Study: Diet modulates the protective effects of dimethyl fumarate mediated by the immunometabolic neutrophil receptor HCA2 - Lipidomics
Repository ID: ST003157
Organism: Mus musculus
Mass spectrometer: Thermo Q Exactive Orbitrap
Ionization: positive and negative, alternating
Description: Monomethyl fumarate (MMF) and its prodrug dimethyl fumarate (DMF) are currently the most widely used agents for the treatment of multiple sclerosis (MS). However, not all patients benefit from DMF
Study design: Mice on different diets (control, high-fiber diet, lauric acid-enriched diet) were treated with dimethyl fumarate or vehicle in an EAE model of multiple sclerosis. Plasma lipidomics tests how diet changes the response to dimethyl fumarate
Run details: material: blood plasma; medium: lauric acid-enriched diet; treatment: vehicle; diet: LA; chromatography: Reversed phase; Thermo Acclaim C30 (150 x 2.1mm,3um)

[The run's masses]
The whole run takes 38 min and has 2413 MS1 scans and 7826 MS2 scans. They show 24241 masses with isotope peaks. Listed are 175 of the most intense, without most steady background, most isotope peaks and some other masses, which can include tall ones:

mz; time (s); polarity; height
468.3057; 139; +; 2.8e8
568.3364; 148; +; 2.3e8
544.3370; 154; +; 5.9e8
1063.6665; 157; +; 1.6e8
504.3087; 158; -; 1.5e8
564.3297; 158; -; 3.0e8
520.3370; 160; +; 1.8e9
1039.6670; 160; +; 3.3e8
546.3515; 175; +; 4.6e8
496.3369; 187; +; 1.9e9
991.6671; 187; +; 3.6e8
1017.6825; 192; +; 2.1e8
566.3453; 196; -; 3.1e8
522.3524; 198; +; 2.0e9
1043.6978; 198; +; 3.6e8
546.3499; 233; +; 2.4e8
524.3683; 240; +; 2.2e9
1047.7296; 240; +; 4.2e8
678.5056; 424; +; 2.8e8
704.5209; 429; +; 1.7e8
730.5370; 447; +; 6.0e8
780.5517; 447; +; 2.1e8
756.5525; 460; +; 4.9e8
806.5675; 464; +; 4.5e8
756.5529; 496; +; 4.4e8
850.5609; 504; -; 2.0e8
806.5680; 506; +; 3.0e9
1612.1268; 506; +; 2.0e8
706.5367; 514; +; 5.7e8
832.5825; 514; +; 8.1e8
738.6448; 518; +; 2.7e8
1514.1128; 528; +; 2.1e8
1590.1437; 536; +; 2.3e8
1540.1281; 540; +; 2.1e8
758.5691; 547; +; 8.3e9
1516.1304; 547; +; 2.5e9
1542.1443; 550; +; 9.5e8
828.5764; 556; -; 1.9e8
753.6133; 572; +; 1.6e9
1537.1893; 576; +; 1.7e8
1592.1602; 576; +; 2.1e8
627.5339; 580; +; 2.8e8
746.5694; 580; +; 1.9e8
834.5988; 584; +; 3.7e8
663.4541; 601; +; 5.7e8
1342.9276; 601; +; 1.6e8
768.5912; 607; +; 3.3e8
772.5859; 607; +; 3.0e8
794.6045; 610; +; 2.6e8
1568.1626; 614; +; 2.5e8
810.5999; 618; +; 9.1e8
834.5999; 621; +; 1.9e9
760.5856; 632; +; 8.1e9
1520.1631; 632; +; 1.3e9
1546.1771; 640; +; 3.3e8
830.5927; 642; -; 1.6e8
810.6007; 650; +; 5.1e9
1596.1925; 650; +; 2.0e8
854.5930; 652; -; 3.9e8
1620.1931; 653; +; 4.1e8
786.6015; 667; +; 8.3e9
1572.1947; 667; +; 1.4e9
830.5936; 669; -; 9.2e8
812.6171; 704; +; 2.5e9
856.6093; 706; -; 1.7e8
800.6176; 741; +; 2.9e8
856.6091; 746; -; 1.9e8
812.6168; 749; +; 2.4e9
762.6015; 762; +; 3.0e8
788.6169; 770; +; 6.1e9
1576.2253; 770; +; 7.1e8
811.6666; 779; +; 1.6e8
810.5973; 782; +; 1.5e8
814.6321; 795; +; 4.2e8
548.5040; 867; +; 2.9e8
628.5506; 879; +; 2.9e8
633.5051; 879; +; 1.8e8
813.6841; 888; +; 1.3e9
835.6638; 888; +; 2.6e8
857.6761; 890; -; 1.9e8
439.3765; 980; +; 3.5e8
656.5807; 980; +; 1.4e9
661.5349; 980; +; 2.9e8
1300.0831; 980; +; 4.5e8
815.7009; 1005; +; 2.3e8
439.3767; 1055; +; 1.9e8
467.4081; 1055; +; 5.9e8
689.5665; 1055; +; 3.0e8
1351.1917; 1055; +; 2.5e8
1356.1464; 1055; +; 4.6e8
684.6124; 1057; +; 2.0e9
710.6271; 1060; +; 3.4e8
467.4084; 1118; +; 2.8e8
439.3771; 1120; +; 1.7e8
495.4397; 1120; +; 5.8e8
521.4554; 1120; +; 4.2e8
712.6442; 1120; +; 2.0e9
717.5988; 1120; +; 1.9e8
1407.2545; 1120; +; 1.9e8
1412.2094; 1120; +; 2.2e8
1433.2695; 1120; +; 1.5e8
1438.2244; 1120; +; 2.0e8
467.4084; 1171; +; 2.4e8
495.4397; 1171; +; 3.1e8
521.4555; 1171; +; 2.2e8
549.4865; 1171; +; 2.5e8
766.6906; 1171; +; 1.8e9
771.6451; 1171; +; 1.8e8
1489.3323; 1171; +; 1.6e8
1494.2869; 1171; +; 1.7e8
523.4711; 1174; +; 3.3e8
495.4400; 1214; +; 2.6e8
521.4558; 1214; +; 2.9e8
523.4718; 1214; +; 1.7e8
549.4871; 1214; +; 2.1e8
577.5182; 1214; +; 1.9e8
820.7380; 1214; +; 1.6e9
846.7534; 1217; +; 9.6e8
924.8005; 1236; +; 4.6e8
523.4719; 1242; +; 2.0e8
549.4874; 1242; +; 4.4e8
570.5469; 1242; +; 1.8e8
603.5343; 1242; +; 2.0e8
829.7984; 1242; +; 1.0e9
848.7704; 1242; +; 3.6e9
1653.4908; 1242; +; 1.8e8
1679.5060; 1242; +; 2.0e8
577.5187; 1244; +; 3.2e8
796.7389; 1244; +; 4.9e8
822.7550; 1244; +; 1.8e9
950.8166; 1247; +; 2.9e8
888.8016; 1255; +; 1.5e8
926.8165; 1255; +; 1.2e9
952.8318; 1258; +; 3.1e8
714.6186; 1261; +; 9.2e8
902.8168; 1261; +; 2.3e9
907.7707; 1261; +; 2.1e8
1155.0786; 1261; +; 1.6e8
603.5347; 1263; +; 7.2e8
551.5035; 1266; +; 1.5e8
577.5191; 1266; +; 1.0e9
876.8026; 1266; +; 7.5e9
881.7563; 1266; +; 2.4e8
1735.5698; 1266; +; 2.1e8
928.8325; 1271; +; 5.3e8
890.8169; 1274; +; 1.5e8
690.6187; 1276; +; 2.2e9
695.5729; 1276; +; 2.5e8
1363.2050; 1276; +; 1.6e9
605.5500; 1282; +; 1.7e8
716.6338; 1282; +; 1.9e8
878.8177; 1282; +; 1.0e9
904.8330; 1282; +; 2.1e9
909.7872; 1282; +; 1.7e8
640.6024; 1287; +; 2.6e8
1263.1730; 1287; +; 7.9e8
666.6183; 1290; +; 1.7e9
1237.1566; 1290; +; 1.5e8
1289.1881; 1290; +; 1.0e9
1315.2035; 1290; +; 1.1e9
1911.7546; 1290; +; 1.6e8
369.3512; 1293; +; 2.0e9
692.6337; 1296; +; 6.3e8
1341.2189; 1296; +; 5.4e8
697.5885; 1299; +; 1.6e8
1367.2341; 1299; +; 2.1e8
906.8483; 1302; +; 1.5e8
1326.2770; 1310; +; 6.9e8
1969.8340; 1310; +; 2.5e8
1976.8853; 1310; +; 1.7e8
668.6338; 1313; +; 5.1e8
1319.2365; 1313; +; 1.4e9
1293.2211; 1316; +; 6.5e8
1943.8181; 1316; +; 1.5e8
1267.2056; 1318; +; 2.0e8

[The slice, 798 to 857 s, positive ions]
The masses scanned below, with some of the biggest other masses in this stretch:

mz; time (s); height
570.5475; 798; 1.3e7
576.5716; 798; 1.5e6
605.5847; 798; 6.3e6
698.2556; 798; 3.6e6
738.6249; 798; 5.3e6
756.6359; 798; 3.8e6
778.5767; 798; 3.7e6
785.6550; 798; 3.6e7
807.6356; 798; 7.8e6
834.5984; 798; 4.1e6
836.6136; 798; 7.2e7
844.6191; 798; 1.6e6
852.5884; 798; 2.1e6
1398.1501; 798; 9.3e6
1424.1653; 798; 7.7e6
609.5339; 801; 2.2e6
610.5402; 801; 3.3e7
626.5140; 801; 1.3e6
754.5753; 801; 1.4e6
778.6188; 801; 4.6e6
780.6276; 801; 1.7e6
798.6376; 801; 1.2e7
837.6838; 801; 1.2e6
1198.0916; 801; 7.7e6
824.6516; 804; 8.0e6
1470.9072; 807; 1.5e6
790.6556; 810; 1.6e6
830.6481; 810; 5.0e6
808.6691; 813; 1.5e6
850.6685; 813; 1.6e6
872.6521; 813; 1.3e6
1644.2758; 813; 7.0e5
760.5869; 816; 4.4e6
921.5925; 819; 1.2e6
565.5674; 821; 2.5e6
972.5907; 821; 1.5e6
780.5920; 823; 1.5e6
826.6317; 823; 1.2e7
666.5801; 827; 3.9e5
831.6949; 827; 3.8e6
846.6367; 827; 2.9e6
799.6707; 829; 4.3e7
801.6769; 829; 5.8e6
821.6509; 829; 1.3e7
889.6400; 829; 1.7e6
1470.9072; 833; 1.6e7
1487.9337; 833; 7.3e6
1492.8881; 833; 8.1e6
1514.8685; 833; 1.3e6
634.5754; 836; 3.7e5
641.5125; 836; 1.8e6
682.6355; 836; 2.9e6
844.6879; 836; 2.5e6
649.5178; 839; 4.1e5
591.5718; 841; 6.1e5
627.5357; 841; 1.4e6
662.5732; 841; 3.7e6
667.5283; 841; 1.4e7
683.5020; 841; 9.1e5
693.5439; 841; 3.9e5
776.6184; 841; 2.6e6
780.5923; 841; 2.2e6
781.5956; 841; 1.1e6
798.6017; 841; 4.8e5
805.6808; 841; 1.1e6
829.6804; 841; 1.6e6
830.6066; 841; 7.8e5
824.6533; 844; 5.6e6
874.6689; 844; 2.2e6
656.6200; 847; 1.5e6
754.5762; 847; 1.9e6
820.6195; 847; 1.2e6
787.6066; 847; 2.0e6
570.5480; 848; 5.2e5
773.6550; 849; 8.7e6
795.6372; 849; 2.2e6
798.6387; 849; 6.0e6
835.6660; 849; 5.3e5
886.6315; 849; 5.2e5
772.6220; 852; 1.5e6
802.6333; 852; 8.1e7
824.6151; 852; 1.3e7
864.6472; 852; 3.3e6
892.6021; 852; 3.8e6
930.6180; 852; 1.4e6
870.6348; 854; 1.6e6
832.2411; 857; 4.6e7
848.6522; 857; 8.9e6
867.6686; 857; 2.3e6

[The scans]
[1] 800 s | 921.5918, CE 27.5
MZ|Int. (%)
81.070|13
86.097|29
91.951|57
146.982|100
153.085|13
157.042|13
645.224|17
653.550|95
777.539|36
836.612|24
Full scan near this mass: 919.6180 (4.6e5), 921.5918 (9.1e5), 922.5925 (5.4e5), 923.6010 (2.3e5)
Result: By mass alone: 86.097 C5H12N+, 81.070 C6H9+.

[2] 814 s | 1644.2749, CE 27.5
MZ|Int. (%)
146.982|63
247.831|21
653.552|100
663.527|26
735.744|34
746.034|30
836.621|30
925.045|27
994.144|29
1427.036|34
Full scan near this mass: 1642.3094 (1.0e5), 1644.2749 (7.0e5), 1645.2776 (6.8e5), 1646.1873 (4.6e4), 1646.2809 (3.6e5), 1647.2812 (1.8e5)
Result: Best ion formula, uncertain: C96H177N2O14P2+. This ion alone may not settle the call. Some main peaks are unassigned, so the spectrum may be mixed.

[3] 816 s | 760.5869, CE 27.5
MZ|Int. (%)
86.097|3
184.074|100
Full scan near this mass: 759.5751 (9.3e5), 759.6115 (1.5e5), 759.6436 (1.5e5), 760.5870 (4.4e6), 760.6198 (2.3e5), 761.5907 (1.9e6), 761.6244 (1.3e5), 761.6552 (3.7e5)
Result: Ion C42H83NO8P+, likely [M+H]+ of C42H82NO8P; structure open. Confidence 0.89. Likely class: Glycerophospholipids.
Peaks: 184.074: C5H15NO4P+

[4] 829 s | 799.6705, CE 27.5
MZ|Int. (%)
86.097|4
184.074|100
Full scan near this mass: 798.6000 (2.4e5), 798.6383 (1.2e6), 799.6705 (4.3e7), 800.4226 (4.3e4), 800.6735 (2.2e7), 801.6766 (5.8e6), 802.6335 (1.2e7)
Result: Lipid: SM 41:2;O2 (C46H91N2O6P, [M+H]+).
Peaks: 184.074: C5H15NO4P+

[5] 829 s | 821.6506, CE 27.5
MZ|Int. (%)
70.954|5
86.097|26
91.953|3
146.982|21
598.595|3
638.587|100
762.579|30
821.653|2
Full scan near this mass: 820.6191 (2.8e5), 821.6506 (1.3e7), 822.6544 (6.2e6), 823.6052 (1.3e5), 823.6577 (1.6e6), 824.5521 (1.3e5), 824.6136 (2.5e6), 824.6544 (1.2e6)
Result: Comes out with scan 4, and together they fit one molecule, C46H91N2O6P, as [M+H]+ there and [M+Na]+ here. The ion is then C46H91N2NaO6P+.
Peaks: 821.653: C46H91N2NaO6P+ precursor | 762.579: C43H82NNaO6P+ (C3H9N lost) | 146.982: C2H5NaO4P+ | 86.097: C5H12N+

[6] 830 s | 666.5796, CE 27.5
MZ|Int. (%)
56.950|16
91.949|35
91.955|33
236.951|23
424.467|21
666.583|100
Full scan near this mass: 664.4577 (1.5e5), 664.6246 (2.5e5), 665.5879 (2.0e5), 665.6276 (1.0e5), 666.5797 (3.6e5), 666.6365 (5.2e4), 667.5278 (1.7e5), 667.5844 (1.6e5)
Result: Likely inorganic or metal-containing ion. Confidence 0.65.

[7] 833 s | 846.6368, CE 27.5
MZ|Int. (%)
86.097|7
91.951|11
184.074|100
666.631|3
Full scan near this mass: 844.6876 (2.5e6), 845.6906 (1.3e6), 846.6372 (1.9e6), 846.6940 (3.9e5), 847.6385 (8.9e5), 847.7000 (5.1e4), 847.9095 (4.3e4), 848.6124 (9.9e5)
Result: [M+H]+ of PC O-42:7, C50H88NO7P (rule-based lipid annotation).
Peaks: 184.074: C5H15NO4P+ | 86.097: C5H12N+

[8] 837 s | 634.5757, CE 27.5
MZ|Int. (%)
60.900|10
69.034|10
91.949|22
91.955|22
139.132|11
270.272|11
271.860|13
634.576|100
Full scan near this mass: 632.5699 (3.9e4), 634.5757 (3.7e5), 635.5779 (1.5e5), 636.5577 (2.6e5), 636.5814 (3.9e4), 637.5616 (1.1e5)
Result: Likely inorganic or metal-containing ion. Confidence 0.65.

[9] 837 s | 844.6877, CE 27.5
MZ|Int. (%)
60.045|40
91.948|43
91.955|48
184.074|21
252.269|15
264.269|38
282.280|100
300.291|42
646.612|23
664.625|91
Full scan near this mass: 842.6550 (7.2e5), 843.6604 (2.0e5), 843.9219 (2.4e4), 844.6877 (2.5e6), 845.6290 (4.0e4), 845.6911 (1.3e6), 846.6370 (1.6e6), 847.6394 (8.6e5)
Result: Ion C48H94NO10+, likely [M+H]+ of C48H93NO10; structure open. Confidence 0.95. Likely class: Sphingolipids.
Peaks: 664.625: C42H82NO4+ | 646.612: C42H80NO3+ | 300.291: C18H38NO2+ | 282.280: C18H36NO+ | 264.269: C18H34N+ | 252.269: C17H34N+ | 60.045: C2H6NO+

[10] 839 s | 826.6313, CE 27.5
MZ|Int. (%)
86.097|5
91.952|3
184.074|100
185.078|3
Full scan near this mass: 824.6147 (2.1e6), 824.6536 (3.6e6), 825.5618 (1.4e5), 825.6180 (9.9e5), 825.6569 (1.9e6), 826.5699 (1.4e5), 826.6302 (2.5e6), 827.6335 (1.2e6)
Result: Best ion formula, uncertain: C47H89NO8P+. Confidence 0.87. Likely class: Glycerophospholipids.
Peaks: 184.074: C5H15NO4P+ | 86.097: C5H12N+

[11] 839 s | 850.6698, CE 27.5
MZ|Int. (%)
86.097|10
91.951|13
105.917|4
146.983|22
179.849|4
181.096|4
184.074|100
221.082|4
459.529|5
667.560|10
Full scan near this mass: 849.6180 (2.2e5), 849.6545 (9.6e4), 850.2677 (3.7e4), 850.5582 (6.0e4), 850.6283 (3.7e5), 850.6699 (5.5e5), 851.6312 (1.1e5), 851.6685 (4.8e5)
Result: A weak lead: PC O-42:5, C50H92NO7P, [M+H]+. Confidence 0.64.
Peaks: 184.074: C5H15NO4P+ | 86.097: C5H12N+

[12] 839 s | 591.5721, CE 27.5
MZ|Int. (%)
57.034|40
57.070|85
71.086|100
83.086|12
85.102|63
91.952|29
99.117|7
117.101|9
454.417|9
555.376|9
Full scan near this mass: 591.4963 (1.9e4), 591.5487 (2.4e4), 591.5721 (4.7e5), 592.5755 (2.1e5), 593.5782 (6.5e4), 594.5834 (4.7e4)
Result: Ranked ion formulas (unconfirmed): C39H75O3+ 0.74. If C39H75O3+: assigned product ions: 99.117 C7H15+, 85.102 C6H13+, 83.086 C6H11+, 71.086 C5H11+, 57.070 C4H9+, 57.034 C3H5O+.

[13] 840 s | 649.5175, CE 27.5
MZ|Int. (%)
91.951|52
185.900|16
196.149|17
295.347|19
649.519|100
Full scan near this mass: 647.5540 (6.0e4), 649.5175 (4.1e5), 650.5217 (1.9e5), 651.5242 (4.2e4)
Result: Best ion formula, uncertain: C41H70NaO4+. This ion alone may not settle the call. Some main peaks are unassigned, so the spectrum may be mixed.

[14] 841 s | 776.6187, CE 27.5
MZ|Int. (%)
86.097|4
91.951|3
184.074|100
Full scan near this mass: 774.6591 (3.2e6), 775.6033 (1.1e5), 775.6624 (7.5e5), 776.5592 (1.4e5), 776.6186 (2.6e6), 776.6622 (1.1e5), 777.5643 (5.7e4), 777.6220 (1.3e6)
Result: Lipid: PC 35:0 (C43H86NO8P, [M+H]+).
Peaks: 184.074: C5H15NO4P+

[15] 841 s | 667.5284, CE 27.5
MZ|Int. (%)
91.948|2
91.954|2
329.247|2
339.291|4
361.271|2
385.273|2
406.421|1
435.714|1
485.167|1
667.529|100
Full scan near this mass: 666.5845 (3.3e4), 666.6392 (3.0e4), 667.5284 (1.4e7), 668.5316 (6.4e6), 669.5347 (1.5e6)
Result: Best ion formula, uncertain: C41H72NaO5+.
Peaks: 667.529: C41H72NaO5+ precursor | 361.271: C21H38NaO3+ | 339.291: C21H39O3+

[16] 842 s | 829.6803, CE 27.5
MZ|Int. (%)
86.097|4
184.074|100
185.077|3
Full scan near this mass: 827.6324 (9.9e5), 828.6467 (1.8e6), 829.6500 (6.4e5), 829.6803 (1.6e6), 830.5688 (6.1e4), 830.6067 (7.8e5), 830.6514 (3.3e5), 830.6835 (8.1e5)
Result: Best ion formula, uncertain: C47H94N2O7P+. Confidence 0.64.
Peaks: 184.074: C5H15NO4P+

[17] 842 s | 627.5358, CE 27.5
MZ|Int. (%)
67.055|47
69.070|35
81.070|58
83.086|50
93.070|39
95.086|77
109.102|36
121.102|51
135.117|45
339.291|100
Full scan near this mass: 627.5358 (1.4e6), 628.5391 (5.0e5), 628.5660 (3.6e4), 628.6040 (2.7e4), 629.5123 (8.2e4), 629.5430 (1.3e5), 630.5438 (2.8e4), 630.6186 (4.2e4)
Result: Ion C41H71O4+, likely [M+H-H2O]+ of C41H72O5; structure open. Confidence 0.96. Likely class: Glycerolipids.
Peaks: 339.291: C21H39O3+ | 135.117: C10H15+ | 121.102: C9H13+ | 109.102: C8H13+ | 95.086: C7H11+ | 93.070: C7H9+ | 83.086: C6H11+ | 81.070: C6H9+ | 69.070: C5H9+ | 67.055: C5H7+

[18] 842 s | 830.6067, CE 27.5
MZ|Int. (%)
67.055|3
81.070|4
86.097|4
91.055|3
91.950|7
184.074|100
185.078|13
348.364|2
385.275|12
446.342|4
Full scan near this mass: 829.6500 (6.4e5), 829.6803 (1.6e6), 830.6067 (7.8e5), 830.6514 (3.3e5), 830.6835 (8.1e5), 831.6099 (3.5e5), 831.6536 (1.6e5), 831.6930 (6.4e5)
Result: Best ion formula, uncertain: C49H85NO7P+. The spectrum may be mixed.
Peaks: 184.074: C5H15NO4P+ | 86.097: C5H12N+

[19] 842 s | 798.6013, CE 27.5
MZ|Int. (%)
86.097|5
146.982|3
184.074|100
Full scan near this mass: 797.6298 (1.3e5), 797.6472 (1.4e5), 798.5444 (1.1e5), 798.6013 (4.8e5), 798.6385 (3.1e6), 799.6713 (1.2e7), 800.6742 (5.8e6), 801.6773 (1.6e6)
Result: Comes out with scan 14, and the two masses fit one molecule, C43H86NO8P, as [M+H]+ there and [M+Na]+ here. From this scan alone: Ion C45H85NO8P+, likely [M+H]+ of C45H84NO8P; structure open. Confidence 0.99. Likely class: Glycerophospholipids.
Peaks: 184.074: C5H15NO4P+ | 86.097: C5H12N+

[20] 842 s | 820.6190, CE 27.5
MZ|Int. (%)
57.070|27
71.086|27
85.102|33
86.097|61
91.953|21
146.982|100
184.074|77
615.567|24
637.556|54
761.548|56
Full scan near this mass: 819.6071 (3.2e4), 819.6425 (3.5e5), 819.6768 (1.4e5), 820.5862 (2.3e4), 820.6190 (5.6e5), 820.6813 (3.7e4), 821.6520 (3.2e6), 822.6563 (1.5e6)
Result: Likely the lipid PC O-38:3 (C46H88NO7P, [M+Na]+). This ion alone may not settle the call. Confidence 0.88.
Peaks: 761.548: C43H79NaO7P+ (C3H9N lost) | 146.982: C2H5NaO4P+ | 86.097: C5H12N+ | 85.102: C6H13+ | 71.086: C5H11+ | 57.070: C4H9+

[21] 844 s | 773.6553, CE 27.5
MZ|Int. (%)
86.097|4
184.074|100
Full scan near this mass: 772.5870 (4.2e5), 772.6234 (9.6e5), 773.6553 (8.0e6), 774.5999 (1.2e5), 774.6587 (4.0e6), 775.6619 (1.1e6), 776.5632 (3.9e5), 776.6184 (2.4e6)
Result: [M+H]+ of SM 39:1;O2, C44H89N2O6P. Confidence 0.97.
Peaks: 184.074: C5H15NO4P+ | 86.097: C5H12N+

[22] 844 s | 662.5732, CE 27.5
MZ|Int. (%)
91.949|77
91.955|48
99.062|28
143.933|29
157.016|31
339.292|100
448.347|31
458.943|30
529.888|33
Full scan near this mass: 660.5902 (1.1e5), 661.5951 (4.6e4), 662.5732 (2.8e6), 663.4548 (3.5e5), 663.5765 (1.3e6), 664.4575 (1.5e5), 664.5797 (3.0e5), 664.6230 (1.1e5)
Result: Appears at about the same time as scan 15, and together they fit one molecule, C41H72O5, as [M+Na]+ there and [M+NH4]+ here. That would make the ion C41H76NO5+.

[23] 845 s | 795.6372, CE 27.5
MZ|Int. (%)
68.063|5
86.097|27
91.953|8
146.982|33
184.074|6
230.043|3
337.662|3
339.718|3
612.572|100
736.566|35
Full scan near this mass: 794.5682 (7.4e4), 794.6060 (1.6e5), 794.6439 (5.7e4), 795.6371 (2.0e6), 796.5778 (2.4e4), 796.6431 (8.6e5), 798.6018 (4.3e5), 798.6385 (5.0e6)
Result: Elutes with scan 21, and the two masses fit one molecule, C44H89N2O6P, as [M+H]+ there and [M+Na]+ here. Likely the lipid SM 39:1;O2 (C44H89N2O6P, [M+Na]+). Confidence 0.80.
Peaks: 736.566: C41H80NNaO6P+ (C3H9N lost) | 146.982: C2H5NaO4P+ | 86.097: C5H12N+

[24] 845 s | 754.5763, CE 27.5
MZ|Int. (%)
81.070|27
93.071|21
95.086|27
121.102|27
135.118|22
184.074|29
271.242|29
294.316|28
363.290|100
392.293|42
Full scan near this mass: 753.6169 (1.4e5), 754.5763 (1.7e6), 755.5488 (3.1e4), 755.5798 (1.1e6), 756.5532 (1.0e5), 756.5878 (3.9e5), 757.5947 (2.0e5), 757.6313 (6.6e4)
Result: The ion is C43H81NO7P+. Confidence 0.99. Likely class: Glycerophospholipids.
Peaks: 363.290: C23H39O3+ | 294.316: C20H40N+ | 271.242: C20H31+ | 184.074: C5H15NO4P+ | 135.118: C10H15+ | 121.102: C9H13+ | 95.086: C7H11+ | 93.071: C7H9+ | 81.070: C6H9+

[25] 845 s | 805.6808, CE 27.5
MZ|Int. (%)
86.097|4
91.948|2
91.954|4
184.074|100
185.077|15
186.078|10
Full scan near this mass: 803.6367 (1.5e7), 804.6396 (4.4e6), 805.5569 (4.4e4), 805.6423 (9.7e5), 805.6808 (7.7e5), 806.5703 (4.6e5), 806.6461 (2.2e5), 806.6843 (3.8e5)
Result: Best ion formula, uncertain: C45H94N2O7P+. Confidence 0.74. The spectrum may be mixed.
Peaks: 184.074: C5H15NO4P+ | 86.097: C5H12N+

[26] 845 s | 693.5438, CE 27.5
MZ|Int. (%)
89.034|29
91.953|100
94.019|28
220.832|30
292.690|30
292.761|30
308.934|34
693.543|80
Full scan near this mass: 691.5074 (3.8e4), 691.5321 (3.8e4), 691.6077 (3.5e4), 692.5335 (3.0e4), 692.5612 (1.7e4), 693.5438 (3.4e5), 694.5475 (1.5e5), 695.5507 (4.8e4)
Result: Likely inorganic or metal-containing ion. Confidence 0.65.

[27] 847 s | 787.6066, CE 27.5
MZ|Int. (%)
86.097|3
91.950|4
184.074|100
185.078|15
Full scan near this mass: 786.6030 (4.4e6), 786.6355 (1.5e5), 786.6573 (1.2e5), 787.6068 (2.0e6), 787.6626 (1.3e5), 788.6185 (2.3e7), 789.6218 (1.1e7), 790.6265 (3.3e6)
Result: The ion is C44H85NO8P+. Confidence 0.97. Likely class: Glycerophospholipids. The selected precursor is its M+1 isotope peak.

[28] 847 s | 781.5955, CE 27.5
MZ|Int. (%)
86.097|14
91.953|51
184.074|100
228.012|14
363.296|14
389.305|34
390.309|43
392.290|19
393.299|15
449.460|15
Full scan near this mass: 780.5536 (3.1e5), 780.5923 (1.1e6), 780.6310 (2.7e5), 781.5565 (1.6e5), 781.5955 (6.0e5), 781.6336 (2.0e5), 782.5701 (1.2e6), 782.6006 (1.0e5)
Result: The ion is C45H83NO7P+. Confidence 0.94. Likely class: Glycerophospholipids. The selected precursor is its M+1 isotope peak.

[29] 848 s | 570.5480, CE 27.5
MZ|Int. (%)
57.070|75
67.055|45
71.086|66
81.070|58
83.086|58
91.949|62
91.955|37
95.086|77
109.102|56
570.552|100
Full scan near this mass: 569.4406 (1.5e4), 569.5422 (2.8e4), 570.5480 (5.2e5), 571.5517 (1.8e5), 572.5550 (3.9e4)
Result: Ranked ion formulas (unconfirmed): C35H72NO4+ 0.29. By mass alone: 109.102 C8H13+, 95.086 C7H11+, 83.086 C6H11+, 81.070 C6H9+, 71.086 C5H11+, 67.055 C5H7+, 57.070 C4H9+.

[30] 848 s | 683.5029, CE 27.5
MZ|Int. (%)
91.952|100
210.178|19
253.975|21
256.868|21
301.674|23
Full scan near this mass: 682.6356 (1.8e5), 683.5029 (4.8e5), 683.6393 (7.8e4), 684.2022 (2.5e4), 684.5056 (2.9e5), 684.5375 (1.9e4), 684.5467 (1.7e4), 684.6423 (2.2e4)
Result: Comes out with scan 15, and the two masses fit one molecule, C41H72O5, as [M+Na]+ there and [M+K]+ here. So this ion is probably C41H72KO5+.

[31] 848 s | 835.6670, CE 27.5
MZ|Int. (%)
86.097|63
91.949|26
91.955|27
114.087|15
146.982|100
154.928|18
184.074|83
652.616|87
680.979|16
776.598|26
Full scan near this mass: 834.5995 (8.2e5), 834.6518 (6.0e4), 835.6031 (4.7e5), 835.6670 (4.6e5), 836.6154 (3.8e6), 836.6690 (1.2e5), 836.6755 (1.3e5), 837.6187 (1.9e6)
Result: [M+Na]+ of SM 42:2;O2, C47H93N2O6P. This ion alone may not settle the call. Confidence 0.93.
Peaks: 776.598: C44H84NNaO6P+ (C3H9N lost) | 146.982: C2H5NaO4P+ | 86.097: C5H12N+

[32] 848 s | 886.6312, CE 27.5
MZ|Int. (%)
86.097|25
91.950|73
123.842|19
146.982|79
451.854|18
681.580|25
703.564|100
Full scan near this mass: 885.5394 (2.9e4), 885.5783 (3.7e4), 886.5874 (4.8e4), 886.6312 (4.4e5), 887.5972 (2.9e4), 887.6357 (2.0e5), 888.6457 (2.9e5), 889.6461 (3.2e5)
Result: Ion C50H90NNaO8P+, likely [M+Na]+ of C50H90NO8P; structure open. Confidence 0.90. Likely class: Glycerophospholipids.
Peaks: 146.982: C2H5NaO4P+ | 86.097: C5H12N+

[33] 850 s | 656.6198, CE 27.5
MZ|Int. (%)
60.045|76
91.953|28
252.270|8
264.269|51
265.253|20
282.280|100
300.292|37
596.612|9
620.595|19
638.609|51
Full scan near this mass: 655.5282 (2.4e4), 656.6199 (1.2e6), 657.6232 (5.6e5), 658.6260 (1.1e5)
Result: A weak lead: Cer 40:0;O4, C40H81NO5, [M+H]+. Confidence 0.53.
Peaks: 638.609: C40H80NO4+ (H2O lost) | 620.595: C40H78NO3+ (2 H2O lost) | 300.292: C18H38NO2+ | 282.280: C18H36NO+ | 265.253: C18H33O+ | 264.269: C18H34N+ | 252.270: C17H34N+ | 60.045: C2H6NO+

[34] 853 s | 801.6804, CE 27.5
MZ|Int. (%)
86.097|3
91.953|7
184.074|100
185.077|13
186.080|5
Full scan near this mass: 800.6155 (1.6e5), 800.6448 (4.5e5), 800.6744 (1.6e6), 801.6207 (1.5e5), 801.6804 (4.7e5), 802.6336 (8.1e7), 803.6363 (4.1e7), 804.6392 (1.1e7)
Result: SM 41:1;O2, C46H93N2O6P, [M+H]+; sphingomyelin by its class-specific fragments.
Peaks: 184.074: C5H15NO4P+

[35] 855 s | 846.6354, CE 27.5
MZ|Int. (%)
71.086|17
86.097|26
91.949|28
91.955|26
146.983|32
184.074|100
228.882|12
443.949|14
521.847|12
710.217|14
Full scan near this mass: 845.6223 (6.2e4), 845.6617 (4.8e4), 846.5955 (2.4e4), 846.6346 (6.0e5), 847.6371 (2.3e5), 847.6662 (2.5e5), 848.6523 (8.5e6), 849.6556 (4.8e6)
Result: A weak lead: PC O-42:7, C50H88NO7P, [M+H]+. Confidence 0.61.
Peaks: 184.074: C5H15NO4P+ | 86.097: C5H12N+ | 71.086: C5H11+

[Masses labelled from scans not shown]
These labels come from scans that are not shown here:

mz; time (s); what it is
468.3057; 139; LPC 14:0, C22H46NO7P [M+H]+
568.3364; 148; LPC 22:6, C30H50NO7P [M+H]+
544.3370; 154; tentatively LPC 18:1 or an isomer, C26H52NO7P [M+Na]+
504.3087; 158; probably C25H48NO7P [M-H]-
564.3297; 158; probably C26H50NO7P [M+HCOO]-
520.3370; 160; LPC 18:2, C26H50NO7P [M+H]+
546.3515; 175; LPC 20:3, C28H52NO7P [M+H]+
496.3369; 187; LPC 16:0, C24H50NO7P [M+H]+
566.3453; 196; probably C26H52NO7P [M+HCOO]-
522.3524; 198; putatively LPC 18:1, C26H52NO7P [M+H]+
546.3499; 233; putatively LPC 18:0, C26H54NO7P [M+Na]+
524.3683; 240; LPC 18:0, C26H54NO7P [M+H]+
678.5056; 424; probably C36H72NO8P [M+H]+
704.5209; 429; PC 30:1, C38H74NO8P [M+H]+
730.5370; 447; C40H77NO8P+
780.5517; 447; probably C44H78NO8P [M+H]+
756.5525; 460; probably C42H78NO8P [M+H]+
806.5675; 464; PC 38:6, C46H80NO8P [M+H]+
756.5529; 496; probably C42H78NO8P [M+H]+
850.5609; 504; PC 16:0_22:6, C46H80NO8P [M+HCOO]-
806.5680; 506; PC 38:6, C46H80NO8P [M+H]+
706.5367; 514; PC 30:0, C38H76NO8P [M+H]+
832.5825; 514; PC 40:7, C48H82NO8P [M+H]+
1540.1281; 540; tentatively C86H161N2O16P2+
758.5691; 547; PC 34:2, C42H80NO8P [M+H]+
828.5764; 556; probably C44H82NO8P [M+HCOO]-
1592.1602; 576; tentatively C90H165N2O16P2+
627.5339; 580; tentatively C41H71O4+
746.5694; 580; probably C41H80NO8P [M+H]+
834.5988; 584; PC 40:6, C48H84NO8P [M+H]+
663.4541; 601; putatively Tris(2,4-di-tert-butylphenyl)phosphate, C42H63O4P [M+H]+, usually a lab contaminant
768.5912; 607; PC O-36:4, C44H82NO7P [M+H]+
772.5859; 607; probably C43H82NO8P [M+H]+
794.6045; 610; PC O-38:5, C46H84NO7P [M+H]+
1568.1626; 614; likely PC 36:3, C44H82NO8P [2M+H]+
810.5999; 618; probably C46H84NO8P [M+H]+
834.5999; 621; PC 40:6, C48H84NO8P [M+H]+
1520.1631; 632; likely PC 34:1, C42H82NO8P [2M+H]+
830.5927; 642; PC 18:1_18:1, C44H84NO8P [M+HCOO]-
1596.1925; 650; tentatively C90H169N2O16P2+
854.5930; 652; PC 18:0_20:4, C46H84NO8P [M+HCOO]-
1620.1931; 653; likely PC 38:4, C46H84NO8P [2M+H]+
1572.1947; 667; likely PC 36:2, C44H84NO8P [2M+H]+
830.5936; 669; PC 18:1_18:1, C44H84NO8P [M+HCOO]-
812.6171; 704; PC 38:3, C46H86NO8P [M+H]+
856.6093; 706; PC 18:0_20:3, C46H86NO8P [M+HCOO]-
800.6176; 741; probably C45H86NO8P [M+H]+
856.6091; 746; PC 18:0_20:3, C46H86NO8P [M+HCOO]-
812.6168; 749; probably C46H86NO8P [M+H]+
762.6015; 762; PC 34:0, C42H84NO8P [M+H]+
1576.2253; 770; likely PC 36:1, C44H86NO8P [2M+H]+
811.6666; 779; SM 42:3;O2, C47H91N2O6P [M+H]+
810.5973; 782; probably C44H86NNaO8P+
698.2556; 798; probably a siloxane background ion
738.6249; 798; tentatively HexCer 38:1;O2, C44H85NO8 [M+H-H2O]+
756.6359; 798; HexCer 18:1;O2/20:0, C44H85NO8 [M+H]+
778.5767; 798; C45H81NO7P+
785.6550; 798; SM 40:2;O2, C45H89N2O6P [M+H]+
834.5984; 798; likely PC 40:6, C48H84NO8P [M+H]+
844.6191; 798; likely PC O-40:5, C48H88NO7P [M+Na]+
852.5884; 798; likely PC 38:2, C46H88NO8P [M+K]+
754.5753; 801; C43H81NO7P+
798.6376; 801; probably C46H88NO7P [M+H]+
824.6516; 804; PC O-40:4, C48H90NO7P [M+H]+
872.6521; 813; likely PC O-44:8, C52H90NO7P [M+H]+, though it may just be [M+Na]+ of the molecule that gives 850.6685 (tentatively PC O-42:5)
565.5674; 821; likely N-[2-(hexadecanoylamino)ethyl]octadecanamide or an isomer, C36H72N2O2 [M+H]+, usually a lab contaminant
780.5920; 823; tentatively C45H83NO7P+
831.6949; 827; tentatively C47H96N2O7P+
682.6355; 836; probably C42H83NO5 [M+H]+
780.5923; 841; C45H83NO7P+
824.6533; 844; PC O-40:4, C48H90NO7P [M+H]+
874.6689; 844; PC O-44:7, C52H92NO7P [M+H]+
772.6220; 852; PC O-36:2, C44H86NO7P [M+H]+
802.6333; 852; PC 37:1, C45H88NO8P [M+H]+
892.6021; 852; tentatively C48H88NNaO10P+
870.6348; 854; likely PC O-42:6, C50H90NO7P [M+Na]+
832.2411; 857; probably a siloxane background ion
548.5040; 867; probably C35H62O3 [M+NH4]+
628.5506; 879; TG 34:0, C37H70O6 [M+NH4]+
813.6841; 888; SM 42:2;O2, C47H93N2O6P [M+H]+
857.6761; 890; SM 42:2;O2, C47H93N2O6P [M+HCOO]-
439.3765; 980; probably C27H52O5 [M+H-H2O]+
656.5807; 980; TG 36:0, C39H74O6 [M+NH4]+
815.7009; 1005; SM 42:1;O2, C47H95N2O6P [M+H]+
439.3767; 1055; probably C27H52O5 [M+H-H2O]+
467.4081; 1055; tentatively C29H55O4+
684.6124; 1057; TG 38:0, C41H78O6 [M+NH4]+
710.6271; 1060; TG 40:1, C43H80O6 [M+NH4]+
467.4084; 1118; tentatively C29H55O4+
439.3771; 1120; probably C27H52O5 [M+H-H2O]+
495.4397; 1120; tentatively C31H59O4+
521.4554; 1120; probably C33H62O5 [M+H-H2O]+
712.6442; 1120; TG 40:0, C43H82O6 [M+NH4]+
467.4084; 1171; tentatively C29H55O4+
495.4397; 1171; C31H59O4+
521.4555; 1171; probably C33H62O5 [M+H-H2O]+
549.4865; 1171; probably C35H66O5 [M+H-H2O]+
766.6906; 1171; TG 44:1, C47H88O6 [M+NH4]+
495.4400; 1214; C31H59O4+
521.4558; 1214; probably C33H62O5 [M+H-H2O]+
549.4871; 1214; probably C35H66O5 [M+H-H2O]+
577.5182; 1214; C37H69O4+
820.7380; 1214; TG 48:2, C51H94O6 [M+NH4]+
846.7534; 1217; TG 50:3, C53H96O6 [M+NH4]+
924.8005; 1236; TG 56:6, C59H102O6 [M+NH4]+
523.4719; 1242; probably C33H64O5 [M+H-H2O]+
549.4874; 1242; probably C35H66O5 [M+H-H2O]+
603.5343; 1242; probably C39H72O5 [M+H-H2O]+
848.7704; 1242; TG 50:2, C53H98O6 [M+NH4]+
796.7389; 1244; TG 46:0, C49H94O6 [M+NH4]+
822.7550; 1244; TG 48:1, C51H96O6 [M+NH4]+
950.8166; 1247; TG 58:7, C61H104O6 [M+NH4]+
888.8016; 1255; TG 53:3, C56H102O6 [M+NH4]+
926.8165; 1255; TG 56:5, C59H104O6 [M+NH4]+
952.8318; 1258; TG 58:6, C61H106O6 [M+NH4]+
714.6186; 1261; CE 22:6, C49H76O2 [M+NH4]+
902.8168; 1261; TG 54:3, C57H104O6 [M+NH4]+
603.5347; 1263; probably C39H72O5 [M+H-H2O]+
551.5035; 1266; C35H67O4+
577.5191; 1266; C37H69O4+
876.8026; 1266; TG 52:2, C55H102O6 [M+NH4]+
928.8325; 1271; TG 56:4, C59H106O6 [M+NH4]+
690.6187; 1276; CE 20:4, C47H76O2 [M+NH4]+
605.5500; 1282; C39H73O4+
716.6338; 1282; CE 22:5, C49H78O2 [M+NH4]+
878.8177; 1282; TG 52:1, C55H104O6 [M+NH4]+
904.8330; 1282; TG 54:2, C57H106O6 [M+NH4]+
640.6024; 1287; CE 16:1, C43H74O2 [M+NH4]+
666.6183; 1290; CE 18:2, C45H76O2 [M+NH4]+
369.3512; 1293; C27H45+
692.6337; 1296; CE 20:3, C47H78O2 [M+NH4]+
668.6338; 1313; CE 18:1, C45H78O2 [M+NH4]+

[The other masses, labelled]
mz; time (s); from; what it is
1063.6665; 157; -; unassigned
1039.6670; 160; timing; probably [2M+H]+ of the molecule that gives 520.3370 (LPC 18:2)
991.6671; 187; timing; probably [2M+H]+ of the molecule that gives 496.3369 (LPC 16:0)
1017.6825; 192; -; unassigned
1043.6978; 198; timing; probably [2M+H]+ of the molecule that gives 522.3524 (putatively LPC 18:1)
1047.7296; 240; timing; probably [2M+H]+ of the molecule that gives 524.3683 (LPC 18:0)
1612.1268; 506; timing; probably [2M+H]+ of the molecule that gives 806.5680 (PC 38:6)
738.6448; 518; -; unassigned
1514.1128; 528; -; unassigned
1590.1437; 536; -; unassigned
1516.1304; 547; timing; probably [2M+H]+ of the molecule that gives 758.5691 (PC 34:2)
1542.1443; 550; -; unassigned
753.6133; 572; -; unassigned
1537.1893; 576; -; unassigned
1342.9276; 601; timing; probably [2M+NH4]+ of the molecule that gives 663.4541 (putatively Tris(2,4-di-tert-butylphenyl)phosphate), usually a lab contaminant
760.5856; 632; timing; probably [M+H]+ of the molecule that gives 1520.1631 (likely PC 34:1)
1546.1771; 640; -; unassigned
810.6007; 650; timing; probably [M+H]+ of the molecule that gives 1620.1931 (likely PC 38:4)
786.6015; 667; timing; probably [M+H]+ of the molecule that gives 1572.1947 (likely PC 36:2)
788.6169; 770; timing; probably [M+H]+ of the molecule that gives 1576.2253 (likely PC 36:1)
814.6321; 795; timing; probably [M+H]+ of the molecule that gives 852.5884 (likely PC 38:2)
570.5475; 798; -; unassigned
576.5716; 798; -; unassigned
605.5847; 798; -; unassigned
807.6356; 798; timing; probably [M+Na]+ of the molecule that gives 785.6550 (SM 40:2;O2)
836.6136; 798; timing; probably [M+Na]+ of the molecule that gives 852.5884 (likely PC 38:2)
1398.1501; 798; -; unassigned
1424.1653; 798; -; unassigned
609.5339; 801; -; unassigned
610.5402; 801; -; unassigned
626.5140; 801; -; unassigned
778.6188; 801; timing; probably [M+Na]+ of the molecule that gives 756.6359 (HexCer 18:1;O2/20:0)
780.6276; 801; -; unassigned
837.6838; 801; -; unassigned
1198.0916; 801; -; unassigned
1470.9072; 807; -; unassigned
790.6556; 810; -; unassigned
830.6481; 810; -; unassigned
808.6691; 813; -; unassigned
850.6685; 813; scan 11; tentatively PC O-42:5, C50H92NO7P [M+H]+
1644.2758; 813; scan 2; tentatively C96H177N2O14P2+ (the spectrum may be mixed)
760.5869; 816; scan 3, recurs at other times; probably C42H82NO8P [M+H]+ (perhaps background, or a peak's tail)
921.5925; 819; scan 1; unassigned
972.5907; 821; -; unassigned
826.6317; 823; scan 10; tentatively C47H89NO8P+
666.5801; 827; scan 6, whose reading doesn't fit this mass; unassigned
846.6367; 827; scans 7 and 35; PC O-42:7, C50H88NO7P [M+H]+
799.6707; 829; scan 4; SM 41:2;O2, C46H91N2O6P [M+H]+
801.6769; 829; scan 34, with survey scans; probably an isotope peak of 799.6707, and not the ion that its scan alone suggests
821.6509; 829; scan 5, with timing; probably [M+Na]+ of the molecule that gives 799.6707 (SM 41:2;O2)
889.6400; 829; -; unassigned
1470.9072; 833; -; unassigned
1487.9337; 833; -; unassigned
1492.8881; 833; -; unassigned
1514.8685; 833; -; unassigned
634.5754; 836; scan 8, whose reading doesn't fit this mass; unassigned
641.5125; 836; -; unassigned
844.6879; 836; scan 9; probably C48H93NO10 [M+H]+
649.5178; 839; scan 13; tentatively C41H70NaO4+ (the spectrum may be mixed)
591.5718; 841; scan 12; unassigned
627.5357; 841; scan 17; probably C41H72O5 [M+H-H2O]+
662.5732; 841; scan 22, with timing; probably [M+NH4]+ of the molecule that gives 667.5283 (tentatively C41H72O5)
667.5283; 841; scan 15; tentatively C41H72NaO5+, which with 662.5732 and 683.5020 fits [M+Na]+ of C41H72O5
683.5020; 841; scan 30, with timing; probably [M+K]+ of the molecule that gives 667.5283 (tentatively C41H72O5)
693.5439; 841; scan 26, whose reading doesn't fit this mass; unassigned
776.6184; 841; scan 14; PC 35:0, C43H86NO8P [M+H]+
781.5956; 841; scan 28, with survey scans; probably an isotope peak of 780.5923
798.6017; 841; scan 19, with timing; probably C45H84NO8P [M+H]+, though it may just be [M+Na]+ of the molecule that gives 776.6184 (PC 35:0)
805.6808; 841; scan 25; tentatively C45H94N2O7P+ (the spectrum may be mixed)
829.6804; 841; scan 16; tentatively C47H94N2O7P+
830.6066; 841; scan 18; tentatively C49H85NO7P+ (the spectrum may be mixed)
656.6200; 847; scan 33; tentatively Cer 40:0;O4, C40H81NO5 [M+H]+
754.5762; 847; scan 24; C43H81NO7P+
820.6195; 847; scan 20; likely PC O-38:3, C46H88NO7P [M+Na]+
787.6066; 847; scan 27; perhaps an isotope peak of C44H85NO8P+
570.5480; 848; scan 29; unassigned
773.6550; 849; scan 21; SM 39:1;O2, C44H89N2O6P [M+H]+
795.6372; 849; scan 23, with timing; probably [M+Na]+ of the molecule that gives 773.6550 (SM 39:1;O2)
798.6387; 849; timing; probably [M+H]+ of the molecule that gives 820.6195 (likely PC O-38:3)
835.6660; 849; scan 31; likely SM 42:2;O2, C47H93N2O6P [M+Na]+
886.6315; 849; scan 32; probably C50H90NO8P [M+Na]+
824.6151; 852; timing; probably [M+Na]+ of the molecule that gives 802.6333 (PC 37:1)
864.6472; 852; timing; probably [M+H]+ of the molecule that gives 886.6315 (C50H90NO8P)
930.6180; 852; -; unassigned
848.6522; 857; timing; probably [M+H]+ of the molecule that gives 870.6348 (likely PC O-42:6)
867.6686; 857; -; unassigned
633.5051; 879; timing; probably [M+Na]+ of the molecule that gives 628.5506 (TG 34:0)
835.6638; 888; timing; probably [M+Na]+ of the molecule that gives 813.6841 (SM 42:2;O2)
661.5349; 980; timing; probably [M+Na]+ of the molecule that gives 656.5807 (TG 36:0)
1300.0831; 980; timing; probably [2M+Na]+ of the molecule that gives 656.5807 (TG 36:0)
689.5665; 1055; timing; probably [M+Na]+ of the molecule that gives 684.6124 (TG 38:0)
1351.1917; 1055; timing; probably [2M+NH4]+ of the molecule that gives 684.6124 (TG 38:0)
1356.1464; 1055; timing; probably [2M+Na]+ of the molecule that gives 684.6124 (TG 38:0)
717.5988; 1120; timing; probably [M+Na]+ of the molecule that gives 712.6442 (TG 40:0)
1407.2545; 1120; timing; probably [2M+NH4]+ of the molecule that gives 712.6442 (TG 40:0)
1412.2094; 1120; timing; probably [2M+Na]+ of the molecule that gives 712.6442 (TG 40:0)
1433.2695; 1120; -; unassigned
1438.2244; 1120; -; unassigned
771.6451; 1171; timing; probably [M+Na]+ of the molecule that gives 766.6906 (TG 44:1)
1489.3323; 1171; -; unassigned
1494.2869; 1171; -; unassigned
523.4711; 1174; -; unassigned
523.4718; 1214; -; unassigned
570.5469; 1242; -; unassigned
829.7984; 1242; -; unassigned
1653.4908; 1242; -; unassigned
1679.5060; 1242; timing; probably [2M+NH4]+ of the molecule that gives 848.7704 (TG 50:2)
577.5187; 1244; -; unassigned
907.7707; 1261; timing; probably [M+Na]+ of the molecule that gives 902.8168 (TG 54:3)
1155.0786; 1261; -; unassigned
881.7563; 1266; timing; probably [M+Na]+ of the molecule that gives 876.8026 (TG 52:2)
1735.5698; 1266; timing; probably [2M+NH4]+ of the molecule that gives 876.8026 (TG 52:2)
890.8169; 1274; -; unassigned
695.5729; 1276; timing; probably [M+Na]+ of the molecule that gives 690.6187 (CE 20:4)
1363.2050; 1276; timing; probably [2M+NH4]+ of the molecule that gives 690.6187 (CE 20:4)
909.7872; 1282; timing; probably [M+Na]+ of the molecule that gives 904.8330 (TG 54:2)
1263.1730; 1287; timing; probably [2M+NH4]+ of the molecule that gives 640.6024 (CE 16:1)
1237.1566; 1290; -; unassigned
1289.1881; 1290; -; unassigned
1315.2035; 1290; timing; probably [2M+NH4]+ of the molecule that gives 666.6183 (CE 18:2)
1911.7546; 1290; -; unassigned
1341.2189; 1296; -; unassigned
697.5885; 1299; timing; probably [M+Na]+ of the molecule that gives 692.6337 (CE 20:3)
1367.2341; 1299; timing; probably [2M+NH4]+ of the molecule that gives 692.6337 (CE 20:3)
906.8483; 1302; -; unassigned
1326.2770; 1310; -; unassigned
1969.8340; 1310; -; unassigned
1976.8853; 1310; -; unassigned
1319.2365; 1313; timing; probably [2M+NH4]+ of the molecule that gives 668.6338 (CE 18:1)
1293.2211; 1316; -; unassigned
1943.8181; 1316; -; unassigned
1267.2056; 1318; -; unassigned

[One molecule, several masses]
- At 160 s, 2 masses probably come from one molecule, LPC 18:2 (C26H50NO7P): 520.3370 [M+H]+ and 1039.6670 [2M+H]+.
- At 187 s, 2 masses probably come from one molecule, LPC 16:0 (C24H50NO7P): 496.3369 [M+H]+ and 991.6671 [2M+H]+.
- At 198 s, 2 masses probably come from one molecule, putatively LPC 18:1 (C26H52NO7P): 522.3524 [M+H]+ and 1043.6978 [2M+H]+.
- At 240 s, 2 masses probably come from one molecule, LPC 18:0 (C26H54NO7P): 524.3683 [M+H]+ and 1047.7296 [2M+H]+.
- At 506 s, 2 masses probably come from one molecule, PC 38:6 (C46H80NO8P): 806.5680 [M+H]+ and 1612.1268 [2M+H]+.
- At 547 s, 2 masses probably come from one molecule, PC 34:2 (C42H80NO8P): 758.5691 [M+H]+ and 1516.1304 [2M+H]+.
- At 601 s, 2 masses probably come from one molecule, putatively Tris(2,4-di-tert-butylphenyl)phosphate (C42H63O4P), usually a lab contaminant: 663.4541 [M+H]+ and 1342.9276 [2M+NH4]+.
- At 632 s, 2 masses probably come from one molecule, likely PC 34:1 (C42H82NO8P): 1520.1631 [2M+H]+ and 760.5856 [M+H]+.
- At 653 s, 2 masses probably come from one molecule, likely PC 38:4 (C46H84NO8P): 1620.1931 [2M+H]+ and 810.6007 [M+H]+.
- At 667 s, 2 masses probably come from one molecule, likely PC 36:2 (C44H84NO8P): 1572.1947 [2M+H]+ and 786.6015 [M+H]+.
- At 770 s, 2 masses probably come from one molecule, likely PC 36:1 (C44H86NO8P): 1576.2253 [2M+H]+ and 788.6169 [M+H]+.
- At 798 s, 2 masses probably come from one molecule, SM 40:2;O2 (C45H89N2O6P): 785.6550 [M+H]+ and 807.6356 [M+Na]+.
- At 798 s, 2 masses probably come from one molecule, HexCer 18:1;O2/20:0 (C44H85NO8): 756.6359 [M+H]+ and 778.6188 [M+Na]+.
- At 798 s, 3 masses probably come from one molecule, likely PC 38:2 (C46H88NO8P): 852.5884 [M+K]+, 814.6321 [M+H]+ and 836.6136 [M+Na]+.
- At 829 s, 2 masses probably come from one molecule, SM 41:2;O2 (C46H91N2O6P): 799.6707 [M+H]+ and 821.6509 [M+Na]+.
- At 841 s, 3 masses probably come from one molecule, C41H72O5: 667.5283 [M+Na]+, 662.5732 [M+NH4]+ and 683.5020 [M+K]+.
- At 847 s, 2 masses probably come from one molecule, likely PC O-38:3 (C46H88NO7P): 820.6195 [M+Na]+ and 798.6387 [M+H]+.
- At 849 s, 2 masses probably come from one molecule, SM 39:1;O2 (C44H89N2O6P): 773.6550 [M+H]+ and 795.6372 [M+Na]+.
- At 849 s, 2 masses probably come from one molecule, C50H90NO8P: 886.6315 [M+Na]+ and 864.6472 [M+H]+.
- At 852 s, 2 masses probably come from one molecule, PC 37:1 (C45H88NO8P): 802.6333 [M+H]+ and 824.6151 [M+Na]+.
- At 854 s, 2 masses probably come from one molecule, likely PC O-42:6 (C50H90NO7P): 870.6348 [M+Na]+ and 848.6522 [M+H]+.
- At 879 s, 2 masses probably come from one molecule, TG 34:0 (C37H70O6): 628.5506 [M+NH4]+ and 633.5051 [M+Na]+.
- At 888 s, 2 masses probably come from one molecule, SM 42:2;O2 (C47H93N2O6P): 813.6841 [M+H]+ and 835.6638 [M+Na]+.
- At 980 s, 3 masses probably come from one molecule, TG 36:0 (C39H74O6): 656.5807 [M+NH4]+, 661.5349 [M+Na]+ and 1300.0831 [2M+Na]+.
- At 1057 s, 4 masses probably come from one molecule, TG 38:0 (C41H78O6): 684.6124 [M+NH4]+, 689.5665 [M+Na]+, 1356.1464 [2M+Na]+ and 1351.1917 [2M+NH4]+.
- At 1120 s, 4 masses probably come from one molecule, TG 40:0 (C43H82O6): 712.6442 [M+NH4]+, 717.5988 [M+Na]+, 1412.2094 [2M+Na]+ and 1407.2545 [2M+NH4]+.
- At 1171 s, 2 masses probably come from one molecule, TG 44:1 (C47H88O6): 766.6906 [M+NH4]+ and 771.6451 [M+Na]+.
- At 1242 s, 2 masses probably come from one molecule, TG 50:2 (C53H98O6): 848.7704 [M+NH4]+ and 1679.5060 [2M+NH4]+.
- At 1261 s, 2 masses probably come from one molecule, TG 54:3 (C57H104O6): 902.8168 [M+NH4]+ and 907.7707 [M+Na]+.
- At 1266 s, 3 masses probably come from one molecule, TG 52:2 (C55H102O6): 876.8026 [M+NH4]+, 881.7563 [M+Na]+ and 1735.5698 [2M+NH4]+.
- At 1276 s, 3 masses probably come from one molecule, CE 20:4 (C47H76O2): 690.6187 [M+NH4]+, 695.5729 [M+Na]+ and 1363.2050 [2M+NH4]+.
- At 1282 s, 2 masses probably come from one molecule, TG 54:2 (C57H106O6): 904.8330 [M+NH4]+ and 909.7872 [M+Na]+.
- At 1287 s, 2 masses probably come from one molecule, CE 16:1 (C43H74O2): 640.6024 [M+NH4]+ and 1263.1730 [2M+NH4]+.
- At 1290 s, 2 masses probably come from one molecule, CE 18:2 (C45H76O2): 666.6183 [M+NH4]+ and 1315.2035 [2M+NH4]+.
- At 1296 s, 3 masses probably come from one molecule, CE 20:3 (C47H78O2): 692.6337 [M+NH4]+, 697.5885 [M+Na]+ and 1367.2341 [2M+NH4]+.
- At 1313 s, 2 masses probably come from one molecule, CE 18:1 (C45H78O2): 668.6338 [M+NH4]+ and 1319.2365 [2M+NH4]+.